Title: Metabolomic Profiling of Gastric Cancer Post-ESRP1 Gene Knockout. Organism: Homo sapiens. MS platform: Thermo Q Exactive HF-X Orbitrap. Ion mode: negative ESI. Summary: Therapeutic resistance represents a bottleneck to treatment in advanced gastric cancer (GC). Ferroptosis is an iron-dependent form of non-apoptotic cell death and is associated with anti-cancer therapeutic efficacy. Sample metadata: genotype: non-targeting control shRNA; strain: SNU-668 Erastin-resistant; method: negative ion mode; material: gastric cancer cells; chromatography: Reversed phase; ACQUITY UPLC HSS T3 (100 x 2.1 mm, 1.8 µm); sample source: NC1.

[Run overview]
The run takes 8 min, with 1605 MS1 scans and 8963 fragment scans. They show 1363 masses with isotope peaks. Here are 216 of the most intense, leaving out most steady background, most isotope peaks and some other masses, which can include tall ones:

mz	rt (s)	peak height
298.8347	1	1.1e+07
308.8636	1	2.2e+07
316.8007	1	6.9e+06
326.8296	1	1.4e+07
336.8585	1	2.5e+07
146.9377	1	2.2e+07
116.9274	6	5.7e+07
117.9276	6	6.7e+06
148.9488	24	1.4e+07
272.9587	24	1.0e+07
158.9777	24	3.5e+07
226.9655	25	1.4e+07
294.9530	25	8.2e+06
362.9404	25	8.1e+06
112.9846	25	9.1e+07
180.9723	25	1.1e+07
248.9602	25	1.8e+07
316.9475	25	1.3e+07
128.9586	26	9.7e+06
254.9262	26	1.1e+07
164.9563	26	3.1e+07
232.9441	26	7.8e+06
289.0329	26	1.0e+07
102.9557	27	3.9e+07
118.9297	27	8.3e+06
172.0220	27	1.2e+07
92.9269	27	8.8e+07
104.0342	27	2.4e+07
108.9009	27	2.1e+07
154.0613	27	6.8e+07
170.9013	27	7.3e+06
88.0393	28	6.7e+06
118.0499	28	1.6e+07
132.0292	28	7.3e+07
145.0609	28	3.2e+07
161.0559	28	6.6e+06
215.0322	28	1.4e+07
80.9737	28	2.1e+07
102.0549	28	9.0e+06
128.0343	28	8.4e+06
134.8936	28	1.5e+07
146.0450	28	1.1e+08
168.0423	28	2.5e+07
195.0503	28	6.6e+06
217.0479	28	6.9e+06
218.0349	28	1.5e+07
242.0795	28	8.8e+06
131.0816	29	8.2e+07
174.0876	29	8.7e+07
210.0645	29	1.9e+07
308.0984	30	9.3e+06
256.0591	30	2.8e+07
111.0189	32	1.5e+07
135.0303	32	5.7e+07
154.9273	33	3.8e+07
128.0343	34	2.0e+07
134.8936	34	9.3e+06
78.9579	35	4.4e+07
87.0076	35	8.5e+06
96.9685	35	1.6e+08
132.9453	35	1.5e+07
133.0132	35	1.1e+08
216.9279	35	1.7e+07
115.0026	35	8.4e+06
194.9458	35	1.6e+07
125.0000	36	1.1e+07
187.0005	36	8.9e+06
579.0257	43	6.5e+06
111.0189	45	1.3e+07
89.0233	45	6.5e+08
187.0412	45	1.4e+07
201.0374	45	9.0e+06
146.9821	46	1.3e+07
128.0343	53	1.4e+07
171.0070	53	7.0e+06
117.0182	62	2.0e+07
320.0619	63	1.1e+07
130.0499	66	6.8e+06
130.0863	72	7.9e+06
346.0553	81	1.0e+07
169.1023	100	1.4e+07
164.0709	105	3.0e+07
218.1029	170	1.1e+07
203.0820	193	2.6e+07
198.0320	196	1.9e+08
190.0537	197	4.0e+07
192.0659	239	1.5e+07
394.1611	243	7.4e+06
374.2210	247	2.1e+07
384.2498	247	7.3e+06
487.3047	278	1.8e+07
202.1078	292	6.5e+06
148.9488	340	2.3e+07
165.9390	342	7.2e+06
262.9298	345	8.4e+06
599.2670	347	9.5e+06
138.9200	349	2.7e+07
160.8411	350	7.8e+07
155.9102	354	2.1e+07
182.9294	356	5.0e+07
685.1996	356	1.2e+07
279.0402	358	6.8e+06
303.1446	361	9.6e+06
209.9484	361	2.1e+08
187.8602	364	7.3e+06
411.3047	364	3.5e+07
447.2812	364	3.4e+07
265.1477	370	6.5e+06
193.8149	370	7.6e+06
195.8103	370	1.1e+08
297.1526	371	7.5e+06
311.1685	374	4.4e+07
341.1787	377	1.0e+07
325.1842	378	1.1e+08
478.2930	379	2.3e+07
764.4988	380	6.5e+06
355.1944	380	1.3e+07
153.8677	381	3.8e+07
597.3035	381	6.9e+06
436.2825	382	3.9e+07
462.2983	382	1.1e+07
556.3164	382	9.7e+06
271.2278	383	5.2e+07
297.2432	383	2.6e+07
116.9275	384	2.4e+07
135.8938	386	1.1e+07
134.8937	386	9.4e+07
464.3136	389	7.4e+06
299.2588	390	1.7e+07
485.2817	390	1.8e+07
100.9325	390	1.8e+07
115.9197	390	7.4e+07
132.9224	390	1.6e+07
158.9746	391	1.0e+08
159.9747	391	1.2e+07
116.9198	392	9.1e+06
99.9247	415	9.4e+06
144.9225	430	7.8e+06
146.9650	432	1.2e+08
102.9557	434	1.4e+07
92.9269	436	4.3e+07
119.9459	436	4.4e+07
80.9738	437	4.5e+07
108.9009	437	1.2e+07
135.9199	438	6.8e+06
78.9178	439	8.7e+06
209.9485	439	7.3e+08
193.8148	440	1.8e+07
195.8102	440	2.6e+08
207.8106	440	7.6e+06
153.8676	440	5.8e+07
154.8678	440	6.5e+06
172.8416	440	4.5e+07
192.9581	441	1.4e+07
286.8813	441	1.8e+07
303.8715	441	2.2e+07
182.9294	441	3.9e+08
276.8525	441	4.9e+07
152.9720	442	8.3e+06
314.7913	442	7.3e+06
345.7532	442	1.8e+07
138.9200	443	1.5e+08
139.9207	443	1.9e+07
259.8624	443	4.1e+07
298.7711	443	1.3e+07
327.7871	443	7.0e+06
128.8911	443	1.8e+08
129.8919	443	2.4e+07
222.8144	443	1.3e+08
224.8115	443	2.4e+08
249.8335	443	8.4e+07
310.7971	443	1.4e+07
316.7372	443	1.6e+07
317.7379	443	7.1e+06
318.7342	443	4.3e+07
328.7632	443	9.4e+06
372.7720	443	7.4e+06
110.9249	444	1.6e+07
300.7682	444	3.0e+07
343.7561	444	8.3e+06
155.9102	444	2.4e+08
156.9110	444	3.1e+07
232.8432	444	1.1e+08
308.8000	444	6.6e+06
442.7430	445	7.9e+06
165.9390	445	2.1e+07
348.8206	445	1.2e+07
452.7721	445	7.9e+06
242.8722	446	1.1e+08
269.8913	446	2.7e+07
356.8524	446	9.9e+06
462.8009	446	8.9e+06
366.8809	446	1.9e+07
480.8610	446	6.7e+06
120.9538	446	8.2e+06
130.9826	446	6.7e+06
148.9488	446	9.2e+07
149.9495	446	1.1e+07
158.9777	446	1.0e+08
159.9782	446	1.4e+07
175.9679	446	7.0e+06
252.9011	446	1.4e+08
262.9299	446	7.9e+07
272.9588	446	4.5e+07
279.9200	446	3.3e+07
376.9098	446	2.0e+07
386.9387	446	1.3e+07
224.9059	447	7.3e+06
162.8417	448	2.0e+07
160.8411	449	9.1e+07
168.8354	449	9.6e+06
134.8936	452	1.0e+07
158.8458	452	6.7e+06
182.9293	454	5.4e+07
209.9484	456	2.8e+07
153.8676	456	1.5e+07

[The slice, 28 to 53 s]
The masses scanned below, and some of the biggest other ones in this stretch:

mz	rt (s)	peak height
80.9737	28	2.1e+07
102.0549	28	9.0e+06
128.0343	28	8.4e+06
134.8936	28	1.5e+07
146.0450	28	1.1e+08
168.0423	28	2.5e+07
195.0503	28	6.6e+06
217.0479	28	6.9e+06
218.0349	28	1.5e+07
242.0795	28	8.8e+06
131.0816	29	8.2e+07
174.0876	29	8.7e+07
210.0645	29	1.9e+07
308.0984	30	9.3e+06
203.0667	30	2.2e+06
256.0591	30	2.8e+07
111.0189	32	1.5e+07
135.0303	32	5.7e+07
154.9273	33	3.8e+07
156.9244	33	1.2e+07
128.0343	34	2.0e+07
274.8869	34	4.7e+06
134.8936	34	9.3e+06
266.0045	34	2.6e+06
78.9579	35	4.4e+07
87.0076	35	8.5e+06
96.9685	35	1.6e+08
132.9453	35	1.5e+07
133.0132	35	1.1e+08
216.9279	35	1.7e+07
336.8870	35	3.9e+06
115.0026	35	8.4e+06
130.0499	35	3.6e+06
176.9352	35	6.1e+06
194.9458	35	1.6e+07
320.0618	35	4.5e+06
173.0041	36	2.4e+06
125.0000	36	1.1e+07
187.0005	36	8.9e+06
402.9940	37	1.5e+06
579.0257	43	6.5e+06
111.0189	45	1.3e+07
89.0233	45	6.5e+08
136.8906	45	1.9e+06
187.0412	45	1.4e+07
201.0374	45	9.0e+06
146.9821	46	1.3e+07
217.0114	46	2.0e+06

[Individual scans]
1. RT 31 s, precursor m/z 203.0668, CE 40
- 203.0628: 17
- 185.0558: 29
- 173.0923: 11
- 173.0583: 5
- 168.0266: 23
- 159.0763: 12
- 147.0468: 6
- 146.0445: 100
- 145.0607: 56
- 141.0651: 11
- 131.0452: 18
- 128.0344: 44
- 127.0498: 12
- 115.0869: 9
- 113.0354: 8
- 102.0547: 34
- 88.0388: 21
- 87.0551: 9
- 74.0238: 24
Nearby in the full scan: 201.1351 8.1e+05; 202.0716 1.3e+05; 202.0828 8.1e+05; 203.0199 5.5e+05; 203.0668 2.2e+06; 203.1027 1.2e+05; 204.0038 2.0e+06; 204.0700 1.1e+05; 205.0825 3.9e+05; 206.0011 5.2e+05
Assigned ions: 146.0445 C5H8NO4-, 145.0607 C5H9N2O3-, 128.0344 C5H6NO3-. Ion formula C7H11N2O5-; adduct and structure open. Likely class: Carboxylic acids and derivatives.

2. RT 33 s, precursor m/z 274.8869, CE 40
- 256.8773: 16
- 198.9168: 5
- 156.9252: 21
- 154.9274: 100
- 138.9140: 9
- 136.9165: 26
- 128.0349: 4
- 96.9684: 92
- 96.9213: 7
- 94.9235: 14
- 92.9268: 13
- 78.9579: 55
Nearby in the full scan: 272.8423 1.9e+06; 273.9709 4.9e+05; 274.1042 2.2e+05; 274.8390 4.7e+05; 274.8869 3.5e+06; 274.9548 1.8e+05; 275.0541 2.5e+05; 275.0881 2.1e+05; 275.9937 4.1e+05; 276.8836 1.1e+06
Likely inorganic or metal-containing ion.

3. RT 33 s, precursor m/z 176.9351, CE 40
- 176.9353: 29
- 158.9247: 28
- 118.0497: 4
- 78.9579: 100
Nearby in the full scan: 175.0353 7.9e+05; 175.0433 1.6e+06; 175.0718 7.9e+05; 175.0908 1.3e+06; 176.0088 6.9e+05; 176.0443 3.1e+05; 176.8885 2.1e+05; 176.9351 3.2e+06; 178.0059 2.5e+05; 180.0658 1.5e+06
Losses from the precursor: H2O to 158.9247, H3PO4 to 78.9579.

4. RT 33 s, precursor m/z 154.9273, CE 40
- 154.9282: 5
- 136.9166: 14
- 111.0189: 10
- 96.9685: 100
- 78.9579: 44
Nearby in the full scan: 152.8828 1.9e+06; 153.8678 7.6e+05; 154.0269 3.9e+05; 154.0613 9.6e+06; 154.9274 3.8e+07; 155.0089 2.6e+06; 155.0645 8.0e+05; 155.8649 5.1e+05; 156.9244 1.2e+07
Likely inorganic or metal-containing ion.

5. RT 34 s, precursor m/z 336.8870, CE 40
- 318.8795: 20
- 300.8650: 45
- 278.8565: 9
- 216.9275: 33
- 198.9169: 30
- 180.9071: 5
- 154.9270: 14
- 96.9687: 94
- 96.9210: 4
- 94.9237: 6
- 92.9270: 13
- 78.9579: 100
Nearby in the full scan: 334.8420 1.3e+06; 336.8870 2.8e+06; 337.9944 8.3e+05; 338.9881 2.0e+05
Likely inorganic or metal-containing ion.

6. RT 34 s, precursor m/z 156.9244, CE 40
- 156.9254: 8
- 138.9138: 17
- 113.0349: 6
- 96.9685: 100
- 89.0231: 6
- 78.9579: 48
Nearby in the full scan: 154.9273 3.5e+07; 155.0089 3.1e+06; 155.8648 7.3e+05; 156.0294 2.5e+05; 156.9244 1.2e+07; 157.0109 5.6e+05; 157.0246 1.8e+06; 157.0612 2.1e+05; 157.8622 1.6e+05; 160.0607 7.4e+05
Likely inorganic or metal-containing ion.

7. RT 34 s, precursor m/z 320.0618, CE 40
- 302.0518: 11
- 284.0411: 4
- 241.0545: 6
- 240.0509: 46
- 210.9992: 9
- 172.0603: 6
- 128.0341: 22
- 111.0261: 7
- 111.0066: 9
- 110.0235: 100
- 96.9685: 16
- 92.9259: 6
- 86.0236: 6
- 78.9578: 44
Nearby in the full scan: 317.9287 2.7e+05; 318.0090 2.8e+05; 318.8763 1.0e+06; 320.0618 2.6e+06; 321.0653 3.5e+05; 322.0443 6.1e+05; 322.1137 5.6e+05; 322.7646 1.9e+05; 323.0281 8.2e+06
Unassigned.

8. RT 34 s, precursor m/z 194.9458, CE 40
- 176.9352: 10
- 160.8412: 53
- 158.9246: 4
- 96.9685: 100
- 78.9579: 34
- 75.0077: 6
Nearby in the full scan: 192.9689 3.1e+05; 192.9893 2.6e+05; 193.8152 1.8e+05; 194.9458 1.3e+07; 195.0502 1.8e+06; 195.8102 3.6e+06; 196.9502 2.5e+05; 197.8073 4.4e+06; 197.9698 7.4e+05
Likely inorganic or metal-containing ion.

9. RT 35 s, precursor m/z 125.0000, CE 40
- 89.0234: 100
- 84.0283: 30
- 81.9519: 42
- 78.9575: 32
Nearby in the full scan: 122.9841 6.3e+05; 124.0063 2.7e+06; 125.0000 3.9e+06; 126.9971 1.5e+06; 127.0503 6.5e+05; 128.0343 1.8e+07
Likely inorganic or metal-containing ion. A better scan would help confirm this.

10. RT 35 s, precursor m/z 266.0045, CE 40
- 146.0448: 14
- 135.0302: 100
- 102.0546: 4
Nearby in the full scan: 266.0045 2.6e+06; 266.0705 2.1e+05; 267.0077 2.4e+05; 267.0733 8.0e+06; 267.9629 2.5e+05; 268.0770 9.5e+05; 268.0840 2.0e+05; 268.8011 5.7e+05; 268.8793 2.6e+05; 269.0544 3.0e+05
No annotation.

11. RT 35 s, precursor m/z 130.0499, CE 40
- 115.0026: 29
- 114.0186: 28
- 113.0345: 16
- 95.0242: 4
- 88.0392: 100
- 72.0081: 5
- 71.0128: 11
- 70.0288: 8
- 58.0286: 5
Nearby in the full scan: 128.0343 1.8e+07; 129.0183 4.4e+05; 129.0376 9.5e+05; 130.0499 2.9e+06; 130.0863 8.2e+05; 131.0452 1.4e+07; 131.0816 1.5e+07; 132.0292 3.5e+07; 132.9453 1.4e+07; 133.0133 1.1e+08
Ion C5H8NO3-, likely [M-H]- of C5H9NO3; structure open.
Candidates for C5H9NO3 [M-H]-, with the chance of each: 0.45 N-acetylalanine, CC(=O)NC(C)C(=O)O; 0.04 2-(1-hydroxyethenylamino)propanoic acid, C=C(O)NC(C)C(=O)O; 0.51 not listed

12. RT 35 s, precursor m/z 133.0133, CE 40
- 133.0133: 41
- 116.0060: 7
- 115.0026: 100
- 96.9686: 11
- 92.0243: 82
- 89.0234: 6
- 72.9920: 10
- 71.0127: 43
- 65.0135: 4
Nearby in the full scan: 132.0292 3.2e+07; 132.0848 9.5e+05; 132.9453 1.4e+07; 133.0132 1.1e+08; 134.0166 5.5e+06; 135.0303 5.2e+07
[M-H]- of C4H6O5; a weak lead is Malic acid, O=C(O)CC(O)C(=O)O or something close to it.
Candidates for C4H6O5 [M-H]-, with the chance of each: 0.23 Malic acid, O=C(O)CC(O)C(=O)O; 0.07 2,4,4-trihydroxybut-3-enoic acid, O=C(O)C(O)C=C(O)O; 0.04 2,3-dihydroxy-4-oxobutanoic acid, O=CC(O)C(O)C(=O)O; 0.66 not listed

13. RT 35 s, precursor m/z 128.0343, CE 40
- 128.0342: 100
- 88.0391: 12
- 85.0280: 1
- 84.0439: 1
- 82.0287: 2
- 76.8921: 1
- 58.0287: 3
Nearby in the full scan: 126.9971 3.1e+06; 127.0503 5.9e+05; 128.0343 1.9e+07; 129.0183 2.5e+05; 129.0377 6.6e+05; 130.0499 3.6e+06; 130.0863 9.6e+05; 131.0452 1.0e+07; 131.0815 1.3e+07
Ion formula C5H6NO3-; adduct and structure open.

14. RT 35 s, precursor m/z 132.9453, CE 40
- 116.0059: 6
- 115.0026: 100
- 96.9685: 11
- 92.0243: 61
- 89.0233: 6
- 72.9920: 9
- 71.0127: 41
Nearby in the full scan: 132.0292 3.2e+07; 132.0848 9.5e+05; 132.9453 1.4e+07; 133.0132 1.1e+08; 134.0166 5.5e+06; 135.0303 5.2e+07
Not annotated. The spectrum may be mixed.

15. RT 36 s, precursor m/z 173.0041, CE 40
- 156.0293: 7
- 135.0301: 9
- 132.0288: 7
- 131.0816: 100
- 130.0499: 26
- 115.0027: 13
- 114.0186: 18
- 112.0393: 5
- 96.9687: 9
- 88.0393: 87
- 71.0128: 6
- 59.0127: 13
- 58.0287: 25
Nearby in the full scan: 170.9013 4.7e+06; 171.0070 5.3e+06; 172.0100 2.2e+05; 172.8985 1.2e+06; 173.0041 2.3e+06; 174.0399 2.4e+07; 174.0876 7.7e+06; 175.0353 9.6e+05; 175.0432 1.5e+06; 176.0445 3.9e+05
Not annotated.

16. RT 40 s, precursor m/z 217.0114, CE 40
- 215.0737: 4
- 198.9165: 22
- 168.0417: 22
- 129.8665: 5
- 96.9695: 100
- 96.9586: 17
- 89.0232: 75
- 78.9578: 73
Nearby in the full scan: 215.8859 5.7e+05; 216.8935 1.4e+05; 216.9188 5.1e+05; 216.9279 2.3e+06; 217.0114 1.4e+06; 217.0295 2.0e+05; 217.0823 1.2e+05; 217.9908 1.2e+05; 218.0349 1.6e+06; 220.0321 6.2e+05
Assigned ions: 96.9695 H2O4P-, 89.0232 C3H5O3-, 78.9578 O3P-. Ion formula C4H10O8P-; adduct and structure open. Likely class: Organic phosphoric acids and derivatives.

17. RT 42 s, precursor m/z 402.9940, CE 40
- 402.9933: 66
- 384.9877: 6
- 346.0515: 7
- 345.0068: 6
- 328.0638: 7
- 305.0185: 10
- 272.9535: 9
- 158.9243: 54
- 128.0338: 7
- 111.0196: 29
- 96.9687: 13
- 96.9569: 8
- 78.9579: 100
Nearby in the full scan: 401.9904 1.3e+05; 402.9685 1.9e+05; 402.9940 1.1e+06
[M-H]-, C9H14N2O12P2, O=c1ccn(C2OC(COP(=O)(O)OP(=O)(O)O)C(O)C2O)c(=O)[nH]1, Uridine 5'-diphosphate [level 2]. (Pyrimidine nucleotides)

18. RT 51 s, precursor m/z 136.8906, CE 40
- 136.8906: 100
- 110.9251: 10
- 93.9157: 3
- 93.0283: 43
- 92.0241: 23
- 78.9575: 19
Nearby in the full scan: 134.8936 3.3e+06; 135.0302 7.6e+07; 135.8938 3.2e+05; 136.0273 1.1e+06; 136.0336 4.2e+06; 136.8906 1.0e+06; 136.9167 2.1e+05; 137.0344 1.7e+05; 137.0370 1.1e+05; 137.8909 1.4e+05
Likely inorganic or metal-containing ion. A better scan would help confirm this.

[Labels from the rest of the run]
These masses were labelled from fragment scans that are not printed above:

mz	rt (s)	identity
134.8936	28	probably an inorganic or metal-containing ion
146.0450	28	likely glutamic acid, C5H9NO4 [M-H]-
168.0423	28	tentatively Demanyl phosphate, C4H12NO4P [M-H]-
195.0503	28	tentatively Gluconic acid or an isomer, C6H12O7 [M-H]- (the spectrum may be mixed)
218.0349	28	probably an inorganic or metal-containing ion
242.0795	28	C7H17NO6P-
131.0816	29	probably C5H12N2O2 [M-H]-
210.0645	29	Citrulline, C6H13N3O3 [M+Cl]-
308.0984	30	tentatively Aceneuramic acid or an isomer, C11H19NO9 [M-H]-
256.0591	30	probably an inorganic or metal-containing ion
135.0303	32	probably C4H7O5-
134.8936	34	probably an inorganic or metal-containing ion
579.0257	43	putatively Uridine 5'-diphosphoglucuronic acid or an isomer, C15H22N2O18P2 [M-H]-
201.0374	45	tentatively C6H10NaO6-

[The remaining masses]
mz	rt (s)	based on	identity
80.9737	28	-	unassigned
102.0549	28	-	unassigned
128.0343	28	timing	probably [M-H-H2O]- of the molecule that gives 146.0450 (likely glutamic acid)
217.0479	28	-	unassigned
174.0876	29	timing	probably [M-H]- of the molecule that gives 210.0645 (Citrulline)
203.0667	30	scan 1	C7H11N2O5-
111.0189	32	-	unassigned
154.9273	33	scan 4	probably an inorganic or metal-containing ion
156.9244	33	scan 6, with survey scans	probably an isotope peak of 154.9273
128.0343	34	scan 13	C5H6NO3-
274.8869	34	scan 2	probably an inorganic or metal-containing ion
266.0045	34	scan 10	unassigned
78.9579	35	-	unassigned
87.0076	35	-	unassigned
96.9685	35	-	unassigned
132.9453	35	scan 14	unassigned
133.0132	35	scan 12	tentatively Malic acid or an isomer, C4H6O5 [M-H]-
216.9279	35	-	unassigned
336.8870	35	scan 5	probably an inorganic or metal-containing ion
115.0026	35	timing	probably [M-H-H2O]- of the molecule that gives 133.0132 (tentatively Malic acid or an isomer)
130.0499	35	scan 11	probably C5H9NO3 [M-H]-
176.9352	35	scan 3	unassigned
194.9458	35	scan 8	probably an inorganic or metal-containing ion
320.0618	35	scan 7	unassigned
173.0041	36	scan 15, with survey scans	probably an isotope peak of 171.0071
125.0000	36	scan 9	probably an inorganic or metal-containing ion
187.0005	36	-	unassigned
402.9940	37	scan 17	putatively Uridine 5'-diphosphate, C9H14N2O12P2 [M-H]-
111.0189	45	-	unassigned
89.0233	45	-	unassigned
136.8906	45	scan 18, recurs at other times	probably an inorganic or metal-containing ion (perhaps background, or a peak's tail)
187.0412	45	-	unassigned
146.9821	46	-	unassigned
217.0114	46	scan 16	C4H10O8P-

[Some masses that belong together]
- At 28 s, 2 masses probably come from one molecule, likely glutamic acid (C5H9NO4): 146.0450 [M-H]- and 128.0343 [M-H-H2O]-.
- At 29 s, 2 masses probably come from one molecule, Citrulline (C6H13N3O3): 210.0645 [M+Cl]- and 174.0876 [M-H]-.
- At 35 s, 2 masses probably come from one molecule, tentatively Malic acid or an isomer (C4H6O5): 133.0132 [M-H]- and 115.0026 [M-H-H2O]-.